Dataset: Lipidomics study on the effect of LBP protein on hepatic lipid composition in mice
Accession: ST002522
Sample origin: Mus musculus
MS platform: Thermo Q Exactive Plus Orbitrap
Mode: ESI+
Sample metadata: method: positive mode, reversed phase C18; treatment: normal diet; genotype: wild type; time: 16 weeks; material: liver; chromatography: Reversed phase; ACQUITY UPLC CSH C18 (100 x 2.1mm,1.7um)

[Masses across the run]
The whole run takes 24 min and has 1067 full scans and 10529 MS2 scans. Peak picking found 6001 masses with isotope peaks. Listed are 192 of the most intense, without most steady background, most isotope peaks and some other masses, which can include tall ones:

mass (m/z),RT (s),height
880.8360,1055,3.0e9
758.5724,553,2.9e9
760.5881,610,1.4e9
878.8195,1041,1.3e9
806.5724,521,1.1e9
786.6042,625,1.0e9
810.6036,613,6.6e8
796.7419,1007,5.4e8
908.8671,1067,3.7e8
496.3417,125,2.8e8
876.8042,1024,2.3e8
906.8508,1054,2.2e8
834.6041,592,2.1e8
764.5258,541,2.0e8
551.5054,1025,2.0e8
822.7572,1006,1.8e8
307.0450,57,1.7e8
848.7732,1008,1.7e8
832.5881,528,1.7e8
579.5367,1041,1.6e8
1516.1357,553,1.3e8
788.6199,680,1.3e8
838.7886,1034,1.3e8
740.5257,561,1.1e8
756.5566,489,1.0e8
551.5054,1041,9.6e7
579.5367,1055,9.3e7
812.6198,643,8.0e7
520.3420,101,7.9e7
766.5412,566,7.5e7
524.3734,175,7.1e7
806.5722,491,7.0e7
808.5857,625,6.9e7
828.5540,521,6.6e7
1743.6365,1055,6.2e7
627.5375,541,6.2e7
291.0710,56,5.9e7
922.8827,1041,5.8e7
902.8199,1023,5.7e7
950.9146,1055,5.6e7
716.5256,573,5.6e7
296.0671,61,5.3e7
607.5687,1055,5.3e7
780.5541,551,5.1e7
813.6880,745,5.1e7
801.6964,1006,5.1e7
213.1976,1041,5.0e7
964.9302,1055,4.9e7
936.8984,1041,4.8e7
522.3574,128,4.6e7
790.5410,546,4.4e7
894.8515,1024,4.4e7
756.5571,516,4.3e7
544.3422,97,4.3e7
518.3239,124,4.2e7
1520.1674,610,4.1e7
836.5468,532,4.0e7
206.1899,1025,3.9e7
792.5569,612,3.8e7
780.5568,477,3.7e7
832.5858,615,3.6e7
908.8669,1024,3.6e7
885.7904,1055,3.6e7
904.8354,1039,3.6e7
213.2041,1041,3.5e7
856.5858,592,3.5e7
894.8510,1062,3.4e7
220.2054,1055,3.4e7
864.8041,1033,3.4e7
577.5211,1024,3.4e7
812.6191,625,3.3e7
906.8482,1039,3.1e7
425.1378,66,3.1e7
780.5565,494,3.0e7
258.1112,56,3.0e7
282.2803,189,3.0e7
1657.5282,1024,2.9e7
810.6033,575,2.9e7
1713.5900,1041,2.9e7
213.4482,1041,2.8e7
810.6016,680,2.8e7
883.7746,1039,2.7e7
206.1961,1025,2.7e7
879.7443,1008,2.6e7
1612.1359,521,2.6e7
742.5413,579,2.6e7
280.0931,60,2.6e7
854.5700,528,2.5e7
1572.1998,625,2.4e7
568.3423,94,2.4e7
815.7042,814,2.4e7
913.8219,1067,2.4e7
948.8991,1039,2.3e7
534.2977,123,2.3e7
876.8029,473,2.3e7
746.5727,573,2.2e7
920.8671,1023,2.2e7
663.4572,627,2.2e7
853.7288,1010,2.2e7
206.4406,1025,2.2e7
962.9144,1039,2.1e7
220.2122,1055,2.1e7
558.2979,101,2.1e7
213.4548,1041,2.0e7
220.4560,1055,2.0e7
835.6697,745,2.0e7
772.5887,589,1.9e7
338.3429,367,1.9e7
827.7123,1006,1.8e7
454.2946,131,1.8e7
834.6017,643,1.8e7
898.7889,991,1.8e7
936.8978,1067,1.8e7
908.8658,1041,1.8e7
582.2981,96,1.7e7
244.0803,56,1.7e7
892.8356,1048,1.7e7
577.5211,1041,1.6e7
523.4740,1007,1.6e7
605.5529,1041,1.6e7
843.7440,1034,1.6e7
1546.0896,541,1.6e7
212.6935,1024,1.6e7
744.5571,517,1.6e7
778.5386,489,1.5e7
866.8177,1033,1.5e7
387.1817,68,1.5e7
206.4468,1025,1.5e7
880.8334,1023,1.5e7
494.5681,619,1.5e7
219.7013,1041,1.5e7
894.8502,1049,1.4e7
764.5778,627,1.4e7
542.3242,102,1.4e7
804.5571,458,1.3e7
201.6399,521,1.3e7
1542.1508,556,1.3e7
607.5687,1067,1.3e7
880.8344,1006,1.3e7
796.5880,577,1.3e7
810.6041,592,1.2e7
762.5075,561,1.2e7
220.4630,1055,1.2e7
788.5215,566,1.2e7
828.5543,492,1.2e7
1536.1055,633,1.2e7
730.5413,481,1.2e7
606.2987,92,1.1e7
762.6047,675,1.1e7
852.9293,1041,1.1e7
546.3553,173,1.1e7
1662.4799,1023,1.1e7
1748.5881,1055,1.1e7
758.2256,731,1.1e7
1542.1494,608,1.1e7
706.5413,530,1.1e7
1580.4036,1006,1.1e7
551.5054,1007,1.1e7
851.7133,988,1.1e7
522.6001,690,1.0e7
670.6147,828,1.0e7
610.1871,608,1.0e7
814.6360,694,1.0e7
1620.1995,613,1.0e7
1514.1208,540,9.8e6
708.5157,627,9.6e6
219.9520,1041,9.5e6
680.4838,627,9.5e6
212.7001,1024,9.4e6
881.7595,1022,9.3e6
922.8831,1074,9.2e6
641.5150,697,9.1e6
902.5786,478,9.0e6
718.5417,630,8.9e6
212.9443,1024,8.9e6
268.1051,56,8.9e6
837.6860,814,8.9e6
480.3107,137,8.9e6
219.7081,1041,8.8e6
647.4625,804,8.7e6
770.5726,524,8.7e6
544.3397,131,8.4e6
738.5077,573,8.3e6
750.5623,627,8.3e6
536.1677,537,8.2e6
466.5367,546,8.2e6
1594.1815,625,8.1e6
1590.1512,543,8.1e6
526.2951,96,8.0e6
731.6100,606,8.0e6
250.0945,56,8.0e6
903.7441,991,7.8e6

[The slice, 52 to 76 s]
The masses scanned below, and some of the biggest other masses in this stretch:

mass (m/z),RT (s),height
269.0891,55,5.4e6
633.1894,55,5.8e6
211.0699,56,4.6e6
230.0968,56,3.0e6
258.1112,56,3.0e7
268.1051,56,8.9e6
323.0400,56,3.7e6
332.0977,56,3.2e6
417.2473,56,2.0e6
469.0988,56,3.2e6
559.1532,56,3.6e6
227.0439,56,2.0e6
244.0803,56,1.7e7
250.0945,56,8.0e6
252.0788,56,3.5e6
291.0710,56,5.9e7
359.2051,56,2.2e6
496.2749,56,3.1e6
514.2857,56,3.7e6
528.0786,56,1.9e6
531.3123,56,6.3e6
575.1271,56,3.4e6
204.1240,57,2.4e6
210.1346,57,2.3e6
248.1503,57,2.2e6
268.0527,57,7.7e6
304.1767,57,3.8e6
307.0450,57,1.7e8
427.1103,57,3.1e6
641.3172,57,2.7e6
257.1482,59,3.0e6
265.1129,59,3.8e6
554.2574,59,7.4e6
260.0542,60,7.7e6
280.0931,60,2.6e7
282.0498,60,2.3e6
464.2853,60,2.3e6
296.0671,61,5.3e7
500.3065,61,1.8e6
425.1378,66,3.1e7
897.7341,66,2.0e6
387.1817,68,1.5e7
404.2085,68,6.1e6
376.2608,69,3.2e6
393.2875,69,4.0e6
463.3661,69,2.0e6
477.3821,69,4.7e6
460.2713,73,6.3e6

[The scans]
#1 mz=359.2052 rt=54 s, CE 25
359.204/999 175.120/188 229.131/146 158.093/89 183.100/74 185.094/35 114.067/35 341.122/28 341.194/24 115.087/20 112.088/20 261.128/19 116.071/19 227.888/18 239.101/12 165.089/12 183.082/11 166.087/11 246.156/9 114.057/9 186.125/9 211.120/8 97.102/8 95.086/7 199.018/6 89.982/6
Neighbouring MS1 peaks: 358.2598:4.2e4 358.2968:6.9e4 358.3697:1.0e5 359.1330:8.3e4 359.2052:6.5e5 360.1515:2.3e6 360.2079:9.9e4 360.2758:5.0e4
Small ions: 116.071 C5H10NO2+, 115.087 C5H11N2O+, 114.067 C4H8N3O+, 112.088 C5H10N3+.

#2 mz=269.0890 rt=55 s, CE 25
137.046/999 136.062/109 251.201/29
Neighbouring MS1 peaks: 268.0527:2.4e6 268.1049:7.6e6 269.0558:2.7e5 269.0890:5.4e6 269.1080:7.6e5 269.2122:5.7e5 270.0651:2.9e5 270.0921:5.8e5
C10H12N4O5, seen as [M+H]+; assigned to Inosine, O=c1nc[nH]c2c1ncn2C1OC(CO)C(O)C1O. (p = 0.91). Class: Purine nucleosides.
Structure candidates for C10H12N4O5 [M+H]+, most likely first:
  Inosine, O=c1nc[nH]c2c1ncn2C1OC(CO)C(O)C1O 91%
  none of these 9%
Fragment ions:
  136.062 C4H10NO4+
  137.046 C5H5N4O+ (*n1cnc2c(=O)nc[nH]c21)

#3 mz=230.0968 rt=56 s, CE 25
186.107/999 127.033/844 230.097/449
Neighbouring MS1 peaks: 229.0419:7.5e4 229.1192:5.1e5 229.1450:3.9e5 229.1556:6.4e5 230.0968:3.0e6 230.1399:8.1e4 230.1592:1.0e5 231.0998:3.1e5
Composition C9H16N3O2S+; not identified further. (p = 1.00). Class: Carboxylic acids and derivatives.
Fragment ions:
  127.033 C5H7N2S+
  186.107 C8H16N3S+
  230.097 C9H16N3O2S+ precursor

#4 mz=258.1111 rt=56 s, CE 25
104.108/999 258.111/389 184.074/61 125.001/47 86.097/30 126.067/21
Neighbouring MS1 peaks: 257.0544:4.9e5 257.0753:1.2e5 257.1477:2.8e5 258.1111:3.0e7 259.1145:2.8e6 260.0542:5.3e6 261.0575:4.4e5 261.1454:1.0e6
Formula candidates: C8H21NO6P+ 0.74; C10H21KNO4+ 0.12. Assuming C8H21NO6P+: peaks explained: 184.074 C5H15NO4P+, 125.001 C2H6O4P+, 104.108 C5H14NO+. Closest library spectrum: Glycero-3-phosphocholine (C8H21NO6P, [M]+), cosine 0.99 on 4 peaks; too weak to name it.

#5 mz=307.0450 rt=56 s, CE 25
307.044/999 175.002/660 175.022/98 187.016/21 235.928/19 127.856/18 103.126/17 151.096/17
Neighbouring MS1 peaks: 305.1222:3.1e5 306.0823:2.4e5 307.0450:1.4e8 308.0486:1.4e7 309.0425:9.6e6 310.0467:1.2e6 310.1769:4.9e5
Losses from the precursor: C5H8O4 to 175.002. Formula candidates: C15H12FO4S+ 0.82. If right, neutral C15H11FO4S, [M+H]+.

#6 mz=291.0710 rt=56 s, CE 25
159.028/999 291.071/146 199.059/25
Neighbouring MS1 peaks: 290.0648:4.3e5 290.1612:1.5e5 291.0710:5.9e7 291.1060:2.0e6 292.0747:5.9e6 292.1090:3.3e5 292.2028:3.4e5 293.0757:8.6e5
Comes out with scan 2, and together they fit one molecule, C10H12N4O5, as [M+H]+ there and [M+Na]+ here. [M+Na]+ of C10H12N4O5, probably Inosine, O=c1nc[nH]c2c1ncn2C1OC(CO)C(O)C1O. (p = 0.85). Class: Purine nucleosides. This ion alone may not settle the call.
Fragment ions:
  159.028 C5H4N4NaO+
  291.071 C10H12N4NaO5+ precursor

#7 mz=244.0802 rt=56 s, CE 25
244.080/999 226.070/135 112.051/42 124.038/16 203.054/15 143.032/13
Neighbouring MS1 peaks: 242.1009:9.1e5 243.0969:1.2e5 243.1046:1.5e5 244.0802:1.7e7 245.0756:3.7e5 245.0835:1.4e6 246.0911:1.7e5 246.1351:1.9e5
Tentatively N-acetylglucosamine, CC(=O)NC1C(O)OC(CO)C(O)C1O or a related isomer (C8H15NO6, [M+Na]+). (p = 0.63). Class: Organooxygen compounds.
Structure candidates for C8H15NO6 [M+Na]+, most likely first:
  N-acetylglucosamine, CC(=O)NC1C(O)OC(CO)C(O)C1O 38%
  N-Acetyl-D-Mannosamine, CC(=O)NC(C=O)C(O)C(O)C(O)CO 11%
  none of these 51%
Fragment ions:
  124.038 C4H7NNaO2+
  143.032 C4H8NaO4+
  203.054 C6H12NaO6+
  226.070 C8H13NNaO5+
  244.080 C8H15NNaO6+ precursor

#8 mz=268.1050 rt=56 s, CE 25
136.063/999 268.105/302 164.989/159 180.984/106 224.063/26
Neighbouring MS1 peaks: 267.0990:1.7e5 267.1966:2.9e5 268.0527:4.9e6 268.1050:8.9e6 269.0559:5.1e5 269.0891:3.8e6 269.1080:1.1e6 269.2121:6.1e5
Ion formula probably C10H14N5O4+. (p = 0.72).
Structure candidates for C10H13N5O4 [M+H]+, most likely first:
  2-(6-aminopurin-9-yl)-5-methoxyoxolane-3,4-diol, COC1OC(n2cnc3c(N)ncnc32)C(O)C1O 11%
  Adenosine, Nc1ncnc2c1ncn2C1OC(CO)C(O)C1O 6%
  2-(hydroxymethyl)-5-(2-imino-1H-purin-9-yl)oxolane-3,4-diol, N=c1nc2c(c[nH]1)ncn2C1OC(CO)C(O)C1O 5%
  none of these 78%
Fragment ions:
  136.063 C5H6N5+
  268.105 C10H14N5O4+ precursor

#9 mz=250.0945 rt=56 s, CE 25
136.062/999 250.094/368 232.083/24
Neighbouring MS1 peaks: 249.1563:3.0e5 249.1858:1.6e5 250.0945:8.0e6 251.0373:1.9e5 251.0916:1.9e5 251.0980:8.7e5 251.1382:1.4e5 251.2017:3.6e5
Ion formula probably C10H12N5O3+. (p = 0.64).
Fragment ions:
  136.062 C5H6N5+
  250.094 C10H12N5O3+ precursor

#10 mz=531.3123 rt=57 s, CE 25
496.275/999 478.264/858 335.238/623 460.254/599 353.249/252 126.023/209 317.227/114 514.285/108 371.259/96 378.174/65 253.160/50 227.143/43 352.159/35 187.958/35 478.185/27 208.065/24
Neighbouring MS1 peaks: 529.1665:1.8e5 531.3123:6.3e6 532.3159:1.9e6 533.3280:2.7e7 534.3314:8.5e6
Likely formula C26H43NO7S ([M+NH4]+, ion C26H47N2O7S+).

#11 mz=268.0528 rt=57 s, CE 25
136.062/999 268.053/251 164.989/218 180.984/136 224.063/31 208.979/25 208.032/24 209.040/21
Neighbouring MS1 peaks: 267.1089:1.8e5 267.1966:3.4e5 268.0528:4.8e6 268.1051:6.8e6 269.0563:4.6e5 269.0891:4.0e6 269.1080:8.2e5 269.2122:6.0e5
Appears at about the same time as scan 3, and together they fit one molecule, C9H15N3O2S, as [M+H]+ there and [M+K]+ here. So this ion is probably C9H15KN3O2S+.

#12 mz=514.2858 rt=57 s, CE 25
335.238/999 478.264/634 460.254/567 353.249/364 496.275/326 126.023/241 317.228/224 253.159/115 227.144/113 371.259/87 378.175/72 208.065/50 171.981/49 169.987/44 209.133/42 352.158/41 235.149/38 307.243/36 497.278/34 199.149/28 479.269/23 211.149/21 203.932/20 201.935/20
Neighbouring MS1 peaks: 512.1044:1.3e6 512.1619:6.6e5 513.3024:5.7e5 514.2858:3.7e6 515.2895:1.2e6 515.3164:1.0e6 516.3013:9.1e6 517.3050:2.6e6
Comes out with scan 10, and the two masses fit one molecule, C26H43NO7S, as [M+NH4]+ there and [M+H]+ here. The ion is then C26H44NO7S+.
Structure candidates for C26H43NO7S [M+H]+, most likely first:
  7-oxo-taurodeoxycholate, CC(CCC(=O)NCCS(=O)(=O)O)C1CCC2C3C(=O)CC4CC(O)CCC4(C)C3CC(O)C12C 38%
  CC(CCC(=O)NCCS(=O)(=O)O)C1CCC23C4C(CC(O)C12C)C1(C)CCC(O)CC1CC43O 4%
  none of these 58%
Fragment ions:
  126.023 C2H8NO3S+
  208.065 C7H14NO4S+
  227.144 C16H19O+
  460.254 C23H40O7S+•
  478.264 C26H40NO5S+
  496.275 C26H42NO6S+

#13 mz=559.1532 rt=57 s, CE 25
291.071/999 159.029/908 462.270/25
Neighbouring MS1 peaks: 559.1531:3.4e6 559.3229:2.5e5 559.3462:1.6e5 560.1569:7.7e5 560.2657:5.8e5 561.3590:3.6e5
Appears at about the same time as scan 2, and the two masses fit one molecule, C10H12N4O5, as [M+H]+ there and [2M+Na]+ here. So this ion is probably C20H24N8NaO10+.

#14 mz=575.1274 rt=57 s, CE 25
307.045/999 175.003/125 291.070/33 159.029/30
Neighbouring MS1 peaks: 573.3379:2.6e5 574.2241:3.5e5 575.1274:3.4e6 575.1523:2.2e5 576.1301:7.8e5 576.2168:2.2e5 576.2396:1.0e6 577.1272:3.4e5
Elutes with scan 2, and together they fit one molecule, C10H12N4O5, as [M+H]+ there and [2M+K]+ here. That would make the ion C20H24KN8O10+.

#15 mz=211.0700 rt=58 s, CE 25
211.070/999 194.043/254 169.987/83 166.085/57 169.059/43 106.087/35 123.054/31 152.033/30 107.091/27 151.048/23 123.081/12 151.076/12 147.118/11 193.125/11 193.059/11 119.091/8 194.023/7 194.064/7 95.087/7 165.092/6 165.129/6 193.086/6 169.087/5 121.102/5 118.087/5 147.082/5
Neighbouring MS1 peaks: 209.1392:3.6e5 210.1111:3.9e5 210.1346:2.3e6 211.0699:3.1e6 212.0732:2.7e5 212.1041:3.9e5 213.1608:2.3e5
C7H12N2O4, seen as [M+Na]+; assigned to Aceglutamide, CC(=O)NC(CCC(N)=O)C(=O)O. (p = 0.90). Class: Carboxylic acids and derivatives.
Structure candidates for C7H12N2O4 [M+Na]+, most likely first:
  Aceglutamide, CC(=O)NC(CCC(N)=O)C(=O)O 90%
  none of these 10%
Fragment ions:
  106.087 C4H12NO2+
  123.054 C4H8N2NaO+
  151.048 C5H8N2NaO2+
  152.033 C5H7NNaO3+
  169.059 C5H10N2NaO3+
  194.043 C7H9NNaO4+
  211.070 C7H12N2NaO4+ precursor

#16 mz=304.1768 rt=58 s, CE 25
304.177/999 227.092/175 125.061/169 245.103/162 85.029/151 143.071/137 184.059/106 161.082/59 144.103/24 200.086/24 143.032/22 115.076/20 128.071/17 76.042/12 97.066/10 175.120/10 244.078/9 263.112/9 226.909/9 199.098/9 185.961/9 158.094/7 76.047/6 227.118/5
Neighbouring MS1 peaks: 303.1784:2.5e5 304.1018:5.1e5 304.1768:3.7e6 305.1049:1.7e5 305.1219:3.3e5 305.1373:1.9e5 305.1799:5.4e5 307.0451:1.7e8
Level 3: CAR 7:1;O2 | C14H25NO6 | [M+H]+.
Fragment ions:
  85.029 C4H5O2+
  97.066 C6H9O+
  115.076 C6H11O2+
  125.061 C7H9O2+
  128.071 C6H10NO2+
  143.071 C7H11O3+
  144.103 C7H14NO2+
  161.082 C7H13O4+
  199.098 C10H15O4+
  227.092 C11H15O5+
  304.177 C14H26NO6+ precursor

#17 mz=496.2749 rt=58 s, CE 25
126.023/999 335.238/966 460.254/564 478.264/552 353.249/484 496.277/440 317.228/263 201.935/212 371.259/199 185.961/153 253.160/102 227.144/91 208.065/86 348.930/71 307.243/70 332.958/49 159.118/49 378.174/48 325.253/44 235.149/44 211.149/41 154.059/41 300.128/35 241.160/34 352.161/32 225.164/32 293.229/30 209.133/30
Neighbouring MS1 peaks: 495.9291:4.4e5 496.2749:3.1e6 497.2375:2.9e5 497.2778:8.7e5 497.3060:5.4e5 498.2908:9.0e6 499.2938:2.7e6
Elutes with scan 10, and the two masses fit one molecule, C26H43NO7S, as [M+NH4]+ there and [M+H-H2O]+ here. The ion is then C26H42NO6S+.

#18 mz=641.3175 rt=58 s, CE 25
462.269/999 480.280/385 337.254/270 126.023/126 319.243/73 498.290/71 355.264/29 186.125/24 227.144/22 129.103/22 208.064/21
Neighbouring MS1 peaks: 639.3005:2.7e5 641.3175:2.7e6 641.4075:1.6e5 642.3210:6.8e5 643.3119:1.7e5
Ion formula probably C28H53N2O10S2+. (p = 0.57).
Structure candidates for C28H49NO10S2 [M+NH4]+, most likely first:
  CC(CCC(=O)NCCS(=O)(=O)O)C1CCC2C3C(O)CC4CC(OS(=O)(=O)CCO)CCC4(C)C3CC(O)C12C (in silico) 15%
  none of these 85%
Fragment ions:
  126.023 C2H8NO3S+
  319.243 C16H35N2O2S+
  337.254 C16H37N2O3S+
  480.280 C26H42NO5S+

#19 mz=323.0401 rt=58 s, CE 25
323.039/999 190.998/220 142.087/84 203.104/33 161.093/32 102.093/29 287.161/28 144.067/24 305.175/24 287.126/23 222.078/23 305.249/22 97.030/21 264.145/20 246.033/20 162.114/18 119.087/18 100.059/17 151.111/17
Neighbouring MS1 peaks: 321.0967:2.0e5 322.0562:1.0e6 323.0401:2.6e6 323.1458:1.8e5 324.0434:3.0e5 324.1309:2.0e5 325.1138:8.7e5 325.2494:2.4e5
Losses from the precursor: C5H8O4 to 190.998. Small ions: 144.067 C6H10NO3+, 119.087 C9H11+, 102.093 C5H12NO+. Formula candidates: C8H12N4O8P+ 0.25.

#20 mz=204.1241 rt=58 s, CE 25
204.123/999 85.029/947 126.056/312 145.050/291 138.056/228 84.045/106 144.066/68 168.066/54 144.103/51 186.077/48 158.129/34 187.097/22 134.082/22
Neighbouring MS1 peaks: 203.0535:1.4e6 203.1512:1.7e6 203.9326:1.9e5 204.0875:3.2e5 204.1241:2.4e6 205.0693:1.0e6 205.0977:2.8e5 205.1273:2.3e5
Losses from the precursor: C3H9N to 145.050. Small ions: 144.066 C6H10NO3+, 85.029 C4H5O2+, 84.045 C4H6NO+.

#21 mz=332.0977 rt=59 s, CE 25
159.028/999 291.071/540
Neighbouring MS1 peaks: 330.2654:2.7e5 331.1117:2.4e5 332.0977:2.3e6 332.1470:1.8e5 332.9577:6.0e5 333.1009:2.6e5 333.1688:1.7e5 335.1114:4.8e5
Composition C12H15N5NaO5+; not identified further. This ion alone may not settle the call. (p = 0.96)

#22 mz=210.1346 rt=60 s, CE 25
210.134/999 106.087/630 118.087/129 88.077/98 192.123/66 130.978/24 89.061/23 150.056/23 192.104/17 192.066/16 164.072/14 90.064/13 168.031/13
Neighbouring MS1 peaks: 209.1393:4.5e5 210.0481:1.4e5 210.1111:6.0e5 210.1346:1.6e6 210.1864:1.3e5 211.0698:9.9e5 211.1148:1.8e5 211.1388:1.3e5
[M+H]+ of C8H19NO5; best candidate, uncertain: bis-tris, OCCN(CCO)C(CO)(CO)CO. (p = 0.64). Class: Organonitrogen compounds.
Structure candidates for C8H19NO5 [M+H]+, most likely first:
  bis-tris, OCCN(CCO)C(CO)(CO)CO 64%
  OCCN(CCO)CC(O)C(O)CO (in silico) 3%
  none of these 33%
Fragment ions:
  88.077 C4H10NO+
  106.087 C4H12NO2+
  118.087 C5H12NO2+
  210.134 C8H20NO5+ precursor

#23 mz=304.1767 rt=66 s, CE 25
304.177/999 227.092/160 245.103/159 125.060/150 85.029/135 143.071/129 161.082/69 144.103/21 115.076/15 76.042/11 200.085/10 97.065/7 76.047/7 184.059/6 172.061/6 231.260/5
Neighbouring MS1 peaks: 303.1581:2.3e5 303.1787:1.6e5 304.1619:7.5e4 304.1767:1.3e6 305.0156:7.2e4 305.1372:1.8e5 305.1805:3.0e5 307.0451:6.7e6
acylcarnitine; CAR 7:1;O2; C14H25NO6; [M+H]+.
Fragment ions:
  85.029 C4H5O2+
  97.065 C6H9O+
  115.076 C6H11O2+
  125.060 C7H9O2+
  143.071 C7H11O3+
  144.103 C7H14NO2+
  161.082 C7H13O4+
  227.092 C11H15O5+
  245.103 C11H17O6+
  304.177 C14H26NO6+ precursor

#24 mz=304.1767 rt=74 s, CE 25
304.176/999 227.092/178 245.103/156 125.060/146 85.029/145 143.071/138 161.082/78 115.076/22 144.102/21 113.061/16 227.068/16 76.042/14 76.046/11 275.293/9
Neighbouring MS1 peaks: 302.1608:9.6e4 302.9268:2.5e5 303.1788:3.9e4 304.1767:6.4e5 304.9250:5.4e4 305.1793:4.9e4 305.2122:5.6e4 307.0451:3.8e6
[M+H]+ of CAR 7:1;O2, C14H25NO6 (rule-based lipid annotation). Only the carbons, unsaturation and extra oxygens of the chain are known.
Fragment ions:
  85.029 C4H5O2+
  113.061 C6H9O2+
  115.076 C6H11O2+
  125.060 C7H9O2+
  143.071 C7H11O3+
  144.102 C7H14NO2+
  161.082 C7H13O4+
  245.103 C11H17O6+
  304.176 C14H26NO6+ precursor

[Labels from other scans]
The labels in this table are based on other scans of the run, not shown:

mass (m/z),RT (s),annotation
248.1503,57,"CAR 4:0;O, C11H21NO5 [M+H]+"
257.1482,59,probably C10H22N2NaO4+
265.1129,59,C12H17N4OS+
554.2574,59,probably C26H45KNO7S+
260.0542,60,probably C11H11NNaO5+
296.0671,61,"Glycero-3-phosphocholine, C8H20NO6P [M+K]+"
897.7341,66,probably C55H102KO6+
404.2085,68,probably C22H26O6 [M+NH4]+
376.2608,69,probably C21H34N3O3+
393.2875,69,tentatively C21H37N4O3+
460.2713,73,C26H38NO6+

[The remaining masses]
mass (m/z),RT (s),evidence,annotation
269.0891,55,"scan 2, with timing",probably [M+H]+ of the molecule that gives 291.0710 (likely Inosine)
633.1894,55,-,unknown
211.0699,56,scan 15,"Aceglutamide, C7H12N2O4 [M+Na]+"
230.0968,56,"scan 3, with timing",probably [M+H]+ of the molecule that gives 268.0527 (C9H15N3O2S)
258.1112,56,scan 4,unknown
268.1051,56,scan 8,tentatively C10H14N5O4+
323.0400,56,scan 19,unknown
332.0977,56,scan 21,probably C12H15N5NaO5+
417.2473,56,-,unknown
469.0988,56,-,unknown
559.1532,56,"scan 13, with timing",probably [2M+Na]+ of the molecule that gives 291.0710 (likely Inosine)
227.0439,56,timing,probably [M+K]+ of the molecule that gives 211.0699 (Aceglutamide)
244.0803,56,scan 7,"tentatively N-acetylglucosamine or an isomer, C8H15NO6 [M+Na]+"
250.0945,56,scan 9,tentatively C10H12N5O3+
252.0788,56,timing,probably [M+Na]+ of the molecule that gives 268.0527 (C9H15N3O2S)
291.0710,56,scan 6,"likely Inosine, C10H12N4O5 [M+Na]+"
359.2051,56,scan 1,unknown
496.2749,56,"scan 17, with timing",probably [M+H-H2O]+ of the molecule that gives 531.3123 (C26H43NO7S)
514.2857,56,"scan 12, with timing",probably [M+H]+ of the molecule that gives 531.3123 (C26H43NO7S)
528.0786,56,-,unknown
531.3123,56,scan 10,probably C26H43NO7S [M+NH4]+
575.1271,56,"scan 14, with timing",probably [2M+K]+ of the molecule that gives 291.0710 (likely Inosine)
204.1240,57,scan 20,unknown
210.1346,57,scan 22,"tentatively bis-tris, C8H19NO5 [M+H]+, usually a lab contaminant"
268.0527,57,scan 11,"probably C9H15KN3O2S+ (the spectrum may be mixed), which with 230.0968 and 252.0788 fits [M+K]+ of C9H15N3O2S"
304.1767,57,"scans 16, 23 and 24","CAR 7:1;O2, C14H25NO6 [M+H]+"
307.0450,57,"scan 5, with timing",probably [M+K]+ of the molecule that gives 291.0710 (likely Inosine)
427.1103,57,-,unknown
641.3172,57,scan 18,tentatively C28H53N2O10S2+
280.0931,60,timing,probably [M+Na]+ of the molecule that gives 296.0671 (Glycero-3-phosphocholine)
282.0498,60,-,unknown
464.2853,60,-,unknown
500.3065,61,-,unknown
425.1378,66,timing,probably [M+K]+ of the molecule that gives 404.2085 (C22H26O6)
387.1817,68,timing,probably [M+H]+ of the molecule that gives 404.2085 (C22H26O6)
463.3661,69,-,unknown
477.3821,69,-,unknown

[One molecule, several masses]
- At 56 s, 2 masses probably come from one molecule, Aceglutamide (C7H12N2O4): 211.0699 [M+Na]+ and 227.0439 [M+K]+.
- At 56 s, 5 masses probably come from one molecule, likely Inosine (C10H12N4O5): 291.0710 [M+Na]+, 269.0891 [M+H]+, 307.0450 [M+K]+, 559.1532 [2M+Na]+ and 575.1271 [2M+K]+.
- At 56 s, 3 masses probably come from one molecule, C26H43NO7S: 531.3123 [M+NH4]+, 514.2857 [M+H]+ and 496.2749 [M+H-H2O]+.
- At 57 s, 3 masses probably come from one molecule, C9H15N3O2S: 268.0527 [M+K]+, 230.0968 [M+H]+ and 252.0788 [M+Na]+.
- At 61 s, 2 masses probably come from one molecule, Glycero-3-phosphocholine (C8H20NO6P): 296.0671 [M+K]+ and 280.0931 [M+Na]+.
- At 68 s, 3 masses probably come from one molecule, C22H26O6: 404.2085 [M+NH4]+, 387.1817 [M+H]+ and 425.1378 [M+K]+.